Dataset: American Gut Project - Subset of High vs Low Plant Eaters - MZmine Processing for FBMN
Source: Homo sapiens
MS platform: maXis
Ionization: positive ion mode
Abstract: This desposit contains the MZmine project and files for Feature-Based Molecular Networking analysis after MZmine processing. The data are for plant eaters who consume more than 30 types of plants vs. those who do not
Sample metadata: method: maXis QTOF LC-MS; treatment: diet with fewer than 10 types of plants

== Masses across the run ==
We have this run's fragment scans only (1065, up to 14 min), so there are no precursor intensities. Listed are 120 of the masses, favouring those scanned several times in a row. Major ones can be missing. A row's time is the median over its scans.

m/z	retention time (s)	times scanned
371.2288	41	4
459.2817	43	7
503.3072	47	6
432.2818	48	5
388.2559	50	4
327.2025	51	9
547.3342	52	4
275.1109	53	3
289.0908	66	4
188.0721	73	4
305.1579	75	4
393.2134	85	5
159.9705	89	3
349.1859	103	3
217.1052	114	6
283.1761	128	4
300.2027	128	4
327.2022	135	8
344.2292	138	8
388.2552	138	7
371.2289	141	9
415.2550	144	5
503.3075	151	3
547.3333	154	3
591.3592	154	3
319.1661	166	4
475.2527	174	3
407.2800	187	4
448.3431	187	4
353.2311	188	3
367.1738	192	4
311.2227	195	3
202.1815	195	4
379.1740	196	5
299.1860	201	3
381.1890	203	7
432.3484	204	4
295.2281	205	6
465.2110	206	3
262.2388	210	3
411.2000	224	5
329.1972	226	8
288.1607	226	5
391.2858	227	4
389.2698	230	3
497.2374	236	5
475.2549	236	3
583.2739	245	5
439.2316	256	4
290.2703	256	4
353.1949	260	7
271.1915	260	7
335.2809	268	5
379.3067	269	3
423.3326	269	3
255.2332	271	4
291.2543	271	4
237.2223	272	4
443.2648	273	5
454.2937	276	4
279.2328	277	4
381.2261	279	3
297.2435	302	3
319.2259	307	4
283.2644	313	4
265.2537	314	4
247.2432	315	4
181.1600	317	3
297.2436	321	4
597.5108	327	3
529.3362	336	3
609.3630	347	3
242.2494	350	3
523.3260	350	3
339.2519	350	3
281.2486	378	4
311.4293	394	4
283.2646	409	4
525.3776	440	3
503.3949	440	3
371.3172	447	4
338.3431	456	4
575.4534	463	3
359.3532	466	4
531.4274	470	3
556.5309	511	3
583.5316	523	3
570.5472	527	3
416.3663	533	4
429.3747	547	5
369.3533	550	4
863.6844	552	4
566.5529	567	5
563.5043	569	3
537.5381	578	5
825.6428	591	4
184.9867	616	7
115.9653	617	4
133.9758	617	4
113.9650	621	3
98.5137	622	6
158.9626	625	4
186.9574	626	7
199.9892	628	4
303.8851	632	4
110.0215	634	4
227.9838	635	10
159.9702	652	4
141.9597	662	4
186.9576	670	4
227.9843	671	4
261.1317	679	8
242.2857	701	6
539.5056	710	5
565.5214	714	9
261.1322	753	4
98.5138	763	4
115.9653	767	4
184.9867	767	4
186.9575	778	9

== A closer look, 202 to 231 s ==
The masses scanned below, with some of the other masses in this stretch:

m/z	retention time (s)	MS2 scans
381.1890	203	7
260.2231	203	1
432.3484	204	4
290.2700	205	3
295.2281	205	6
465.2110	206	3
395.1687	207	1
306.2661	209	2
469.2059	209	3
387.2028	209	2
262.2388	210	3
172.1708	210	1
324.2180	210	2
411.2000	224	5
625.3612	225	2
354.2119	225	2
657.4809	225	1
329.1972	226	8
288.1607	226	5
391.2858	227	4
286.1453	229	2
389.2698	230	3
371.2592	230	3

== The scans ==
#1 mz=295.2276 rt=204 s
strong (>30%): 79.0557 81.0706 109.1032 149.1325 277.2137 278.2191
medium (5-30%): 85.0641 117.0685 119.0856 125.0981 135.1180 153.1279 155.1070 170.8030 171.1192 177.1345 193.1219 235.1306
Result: The ion is C18H31O3+.

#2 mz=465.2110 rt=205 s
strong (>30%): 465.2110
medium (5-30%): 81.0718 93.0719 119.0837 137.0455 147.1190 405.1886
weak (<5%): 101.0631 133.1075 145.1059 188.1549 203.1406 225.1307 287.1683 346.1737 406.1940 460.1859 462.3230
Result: Best ion formula, uncertain: C22H34NaO9+. This scan alone may not settle the call.

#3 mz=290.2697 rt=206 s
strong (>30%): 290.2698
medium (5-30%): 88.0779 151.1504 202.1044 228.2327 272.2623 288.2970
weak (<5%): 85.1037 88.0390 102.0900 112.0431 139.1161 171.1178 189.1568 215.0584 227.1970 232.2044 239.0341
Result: Best ion formula, uncertain: C16H36NO3+. This scan alone may not settle the call.

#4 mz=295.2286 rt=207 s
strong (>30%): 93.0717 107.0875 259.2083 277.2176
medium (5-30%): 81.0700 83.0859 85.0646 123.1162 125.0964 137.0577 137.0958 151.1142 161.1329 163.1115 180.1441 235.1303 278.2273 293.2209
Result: Best ion formula, uncertain: C18H31O3+.

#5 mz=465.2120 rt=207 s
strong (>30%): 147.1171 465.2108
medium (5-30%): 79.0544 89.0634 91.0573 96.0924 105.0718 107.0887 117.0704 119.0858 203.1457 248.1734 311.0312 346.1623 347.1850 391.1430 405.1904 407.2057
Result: Best ion formula, uncertain: C22H34NaO9+. This scan alone may not settle the call.

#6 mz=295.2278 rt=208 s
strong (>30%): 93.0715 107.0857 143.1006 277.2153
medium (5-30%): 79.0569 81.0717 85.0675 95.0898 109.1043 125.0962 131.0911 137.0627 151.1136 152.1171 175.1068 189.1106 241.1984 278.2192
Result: The ion is C18H31O3+. Much of the strong signal is not assigned to this ion.

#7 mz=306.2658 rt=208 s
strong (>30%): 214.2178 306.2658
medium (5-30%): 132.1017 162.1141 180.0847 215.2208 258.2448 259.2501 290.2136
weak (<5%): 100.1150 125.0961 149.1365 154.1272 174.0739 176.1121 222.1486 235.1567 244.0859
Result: Best ion formula, uncertain: C16H36NO4+. This scan alone may not settle the call.

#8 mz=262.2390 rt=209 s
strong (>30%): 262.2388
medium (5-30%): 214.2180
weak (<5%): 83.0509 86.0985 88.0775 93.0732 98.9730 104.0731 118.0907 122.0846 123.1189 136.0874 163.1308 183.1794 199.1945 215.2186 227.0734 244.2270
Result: Best ion formula, uncertain: C14H32NO3+. This scan alone may not settle the call. Confidence 0.69.
Assigned peaks:
  m/z 262.2388 C14H32NO3+ precursor
  m/z 214.2180 C13H28NO+ (CH4O2 lost)

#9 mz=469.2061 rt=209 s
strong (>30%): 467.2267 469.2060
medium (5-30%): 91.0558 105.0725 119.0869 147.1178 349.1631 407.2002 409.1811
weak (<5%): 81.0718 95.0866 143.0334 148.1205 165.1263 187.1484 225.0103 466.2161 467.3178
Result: Fragments with one fitting formula: 147.1178 C11H15+, 119.0869 C9H11+, 95.0866 C7H11+.

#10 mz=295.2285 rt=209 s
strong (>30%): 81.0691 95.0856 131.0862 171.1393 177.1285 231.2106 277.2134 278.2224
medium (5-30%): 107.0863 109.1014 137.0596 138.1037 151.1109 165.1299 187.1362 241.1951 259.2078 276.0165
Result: Best ion formula, uncertain: C18H31O3+.

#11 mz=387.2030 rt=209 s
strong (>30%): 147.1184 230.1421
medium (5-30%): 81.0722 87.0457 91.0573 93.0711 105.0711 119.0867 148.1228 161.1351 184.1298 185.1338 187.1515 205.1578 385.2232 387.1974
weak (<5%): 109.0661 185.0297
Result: Best ion formula, uncertain: C19H31O8+. Confidence 0.55.
Assigned peaks:
  m/z 185.1338 C14H17+
  m/z 185.0297 C4H9O8+
  m/z 147.1184 C11H15+
  m/z 119.0867 C9H11+
  m/z 109.0661 C7H9O+
  m/z 105.0711 C8H9+
  m/z 93.0711 C7H9+
  m/z 87.0457 C4H7O2+
Structure candidates for C19H30O8 [M+H]+, most likely first:
  Citroside A, CC(=O)C=C=C1C(C)(C)CC(O)CC1(C)OC1OC(CO)C(O)C(O)C1O (0.39)
  other (0.61)

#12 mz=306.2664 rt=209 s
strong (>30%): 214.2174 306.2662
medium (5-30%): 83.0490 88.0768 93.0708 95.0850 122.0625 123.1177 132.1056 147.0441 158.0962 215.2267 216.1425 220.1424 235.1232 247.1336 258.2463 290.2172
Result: Fragments with one fitting formula: 93.0708 C7H9+, 88.0768 C4H10NO+.

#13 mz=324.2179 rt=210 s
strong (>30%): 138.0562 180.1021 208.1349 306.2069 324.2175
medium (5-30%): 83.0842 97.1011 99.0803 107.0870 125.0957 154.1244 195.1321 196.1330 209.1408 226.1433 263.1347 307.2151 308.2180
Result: Fragments with one fitting formula: 154.1244 C9H16NO+, 138.0562 C7H8NO2+, 107.0870 C8H11+.

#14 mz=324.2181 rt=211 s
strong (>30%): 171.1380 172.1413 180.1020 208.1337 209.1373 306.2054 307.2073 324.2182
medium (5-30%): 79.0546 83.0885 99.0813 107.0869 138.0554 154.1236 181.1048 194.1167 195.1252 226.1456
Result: Ion C18H30NO4+, likely [M+H]+ of C18H29NO4; structure open.

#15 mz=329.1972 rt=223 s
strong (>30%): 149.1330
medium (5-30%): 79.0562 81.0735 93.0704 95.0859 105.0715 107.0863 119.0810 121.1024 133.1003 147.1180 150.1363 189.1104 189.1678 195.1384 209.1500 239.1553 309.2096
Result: Best ion formula, uncertain: C17H29O6+. Confidence 0.55.
Assigned peaks:
  m/z 149.1330 C11H17+
  m/z 147.1180 C11H15+
  m/z 121.1024 C9H13+
  m/z 107.0863 C8H11+
  m/z 105.0715 C8H9+
  m/z 95.0859 C7H11+
  m/z 93.0704 C7H9+
Structure candidates for C17H28O6 [M+H]+, most likely first:
  2-(1-adamantylmethoxy)-6-(hydroxymethyl)oxane-3,4,5-triol, OCC1OC(OCC23CC4CC(CC(C4)C2)C3)C(O)C(O)C1O (0.15)
  C=C(C)C1CC=C(C)C(COC2OC(CO)C(O)C(O)C2O)C1 (0.04)
  other (0.81)

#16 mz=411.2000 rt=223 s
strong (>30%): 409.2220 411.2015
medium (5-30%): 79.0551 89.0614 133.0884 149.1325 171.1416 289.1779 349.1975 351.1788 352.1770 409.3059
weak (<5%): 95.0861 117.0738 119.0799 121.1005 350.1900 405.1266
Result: Best ion formula, uncertain: C19H32NaO8+.

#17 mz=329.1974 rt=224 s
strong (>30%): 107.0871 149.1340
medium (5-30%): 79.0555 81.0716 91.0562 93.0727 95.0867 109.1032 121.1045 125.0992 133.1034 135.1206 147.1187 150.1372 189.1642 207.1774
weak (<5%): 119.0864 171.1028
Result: Ion C17H29O6+, likely [M+H]+ of C17H28O6; structure open. This scan alone may not settle the call. Confidence 0.88.
Assigned peaks:
  m/z 171.1028 C9H15O3+
  m/z 149.1340 C11H17+
  m/z 147.1187 C11H15+
  m/z 119.0864 C9H11+
  m/z 107.0871 C8H11+
  m/z 95.0867 C7H11+
  m/z 79.0555 C6H7+

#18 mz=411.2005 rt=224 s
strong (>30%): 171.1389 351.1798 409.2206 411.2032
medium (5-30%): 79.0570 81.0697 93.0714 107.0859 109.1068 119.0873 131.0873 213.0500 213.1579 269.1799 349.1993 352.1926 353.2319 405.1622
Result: Best ion formula, uncertain: C19H32NaO8+.

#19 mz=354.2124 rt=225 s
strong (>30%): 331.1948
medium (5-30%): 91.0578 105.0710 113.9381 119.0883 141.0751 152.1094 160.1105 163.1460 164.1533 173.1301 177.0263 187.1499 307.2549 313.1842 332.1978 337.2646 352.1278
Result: Best ion formula, uncertain: C15H32NO8+. The call may need more than this one scan. Much of the strong signal is not assigned to this ion.

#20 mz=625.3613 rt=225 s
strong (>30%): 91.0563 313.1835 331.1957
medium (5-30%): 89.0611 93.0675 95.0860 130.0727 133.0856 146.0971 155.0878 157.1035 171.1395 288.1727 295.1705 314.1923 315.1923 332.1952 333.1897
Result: Best ion formula, uncertain: C34H57O6S2+. Confidence 0.89.
Assigned peaks:
  m/z 333.1897 C20H29O2S+
  m/z 331.1957 C17H31O4S+
  m/z 313.1835 C20H25O3+
  m/z 295.1705 C20H23O2+
  m/z 171.1395 C10H19O2+
  m/z 95.0860 C7H11+

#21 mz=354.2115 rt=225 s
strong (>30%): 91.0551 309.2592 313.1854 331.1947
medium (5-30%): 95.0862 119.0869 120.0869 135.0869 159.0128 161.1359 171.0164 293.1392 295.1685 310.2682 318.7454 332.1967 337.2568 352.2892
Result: Fragments with one fitting formula: 119.0869 C9H11+, 95.0862 C7H11+, 91.0551 C7H7+. Often a marker: 91.0551 (benzyl or tropylium); isomers are possible.

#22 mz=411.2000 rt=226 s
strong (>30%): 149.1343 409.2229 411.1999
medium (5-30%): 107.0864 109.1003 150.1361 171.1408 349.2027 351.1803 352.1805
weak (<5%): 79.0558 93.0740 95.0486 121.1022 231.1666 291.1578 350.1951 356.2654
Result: Ion C19H32NaO8+, likely [M+Na]+ of C19H32O8; structure open. Confidence 0.87.
Assigned peaks:
  m/z 411.1999 C19H32NaO8+ precursor
  m/z 351.1803 C17H28NaO6+ (C2H4O2 lost)
  m/z 349.2027 C18H30NaO5+ (CH2O3 lost)
  m/z 149.1343 C11H17+
  m/z 121.1022 C9H13+
  m/z 107.0864 C8H11+
  m/z 79.0558 C6H7+

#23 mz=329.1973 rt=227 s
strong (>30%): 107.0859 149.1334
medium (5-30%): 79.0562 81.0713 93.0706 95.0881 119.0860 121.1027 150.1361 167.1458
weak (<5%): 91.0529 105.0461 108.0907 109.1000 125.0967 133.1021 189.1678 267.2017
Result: Ion C17H29O6+, likely [M+H]+ of C17H28O6; structure open. Confidence 0.88.
Assigned peaks:
  m/z 149.1334 C11H17+
  m/z 125.0967 C8H13O+
  m/z 121.1027 C9H13+
  m/z 119.0860 C9H11+
  m/z 107.0859 C8H11+
  m/z 93.0706 C7H9+
  m/z 81.0713 C6H9+

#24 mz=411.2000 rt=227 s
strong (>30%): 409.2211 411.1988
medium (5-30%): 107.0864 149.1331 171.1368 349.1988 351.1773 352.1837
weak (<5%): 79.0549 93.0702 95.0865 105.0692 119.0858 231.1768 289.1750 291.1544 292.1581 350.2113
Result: Fragments with one fitting formula: 149.1331 C11H17+, 107.0864 C8H11+, 95.0865 C7H11+, 93.0702 C7H9+, 79.0549 C6H7+.

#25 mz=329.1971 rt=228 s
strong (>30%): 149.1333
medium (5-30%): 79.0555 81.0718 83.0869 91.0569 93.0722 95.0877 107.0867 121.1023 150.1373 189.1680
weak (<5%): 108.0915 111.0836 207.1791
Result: Ion C17H29O6+, likely [M+H]+ of C17H28O6; structure open. This scan alone may not settle the call. Confidence 0.88.
Assigned peaks:
  m/z 149.1333 C11H17+
  m/z 121.1023 C9H13+
  m/z 107.0867 C8H11+
  m/z 83.0869 C6H11+
  m/z 79.0555 C6H7+

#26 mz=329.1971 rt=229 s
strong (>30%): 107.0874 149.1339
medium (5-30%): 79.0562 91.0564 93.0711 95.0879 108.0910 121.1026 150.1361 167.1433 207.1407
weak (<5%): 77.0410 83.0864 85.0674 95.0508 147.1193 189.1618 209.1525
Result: Ion C17H29O6+, likely [M+H]+ of C17H28O6; structure open. This scan alone may not settle the call. Confidence 0.88.
Assigned peaks:
  m/z 149.1339 C11H17+
  m/z 121.1026 C9H13+
  m/z 107.0874 C8H11+
  m/z 95.0508 C6H7O+
  m/z 93.0711 C7H9+

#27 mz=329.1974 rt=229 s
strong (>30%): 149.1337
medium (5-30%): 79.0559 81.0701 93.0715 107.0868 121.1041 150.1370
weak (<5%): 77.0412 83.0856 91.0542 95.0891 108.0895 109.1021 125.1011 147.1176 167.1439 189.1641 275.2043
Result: Ion C17H29O6+, likely [M+H]+ of C17H28O6; structure open. This scan alone may not settle the call. Confidence 0.88.
Assigned peaks:
  m/z 149.1337 C11H17+
  m/z 107.0868 C8H11+
  m/z 93.0715 C7H9+
  m/z 81.0701 C6H9+

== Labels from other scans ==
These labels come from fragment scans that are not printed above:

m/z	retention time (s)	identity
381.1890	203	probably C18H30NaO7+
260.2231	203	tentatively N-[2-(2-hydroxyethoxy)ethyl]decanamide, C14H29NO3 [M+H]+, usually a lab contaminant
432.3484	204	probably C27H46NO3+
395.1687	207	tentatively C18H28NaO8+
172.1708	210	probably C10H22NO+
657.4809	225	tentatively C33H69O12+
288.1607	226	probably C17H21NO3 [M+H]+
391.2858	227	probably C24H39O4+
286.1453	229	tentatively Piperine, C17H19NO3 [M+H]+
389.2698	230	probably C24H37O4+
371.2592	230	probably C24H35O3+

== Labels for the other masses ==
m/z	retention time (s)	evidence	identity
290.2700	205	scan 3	tentatively C16H36NO3+
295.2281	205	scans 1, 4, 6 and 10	probably C18H31O3+
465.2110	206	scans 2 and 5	tentatively C22H34NaO9+
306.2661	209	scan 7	tentatively C16H36NO4+
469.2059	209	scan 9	unknown
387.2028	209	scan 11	tentatively C19H31O8+
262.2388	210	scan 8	tentatively C14H32NO3+
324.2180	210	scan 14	probably C18H29NO4 [M+H]+
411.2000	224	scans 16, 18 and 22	probably C19H32O8 [M+Na]+
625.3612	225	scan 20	tentatively C34H57O6S2+
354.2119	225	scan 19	tentatively C15H32NO8+ (the spectrum may be mixed)
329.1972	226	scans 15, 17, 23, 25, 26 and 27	probably C17H28O6 [M+H]+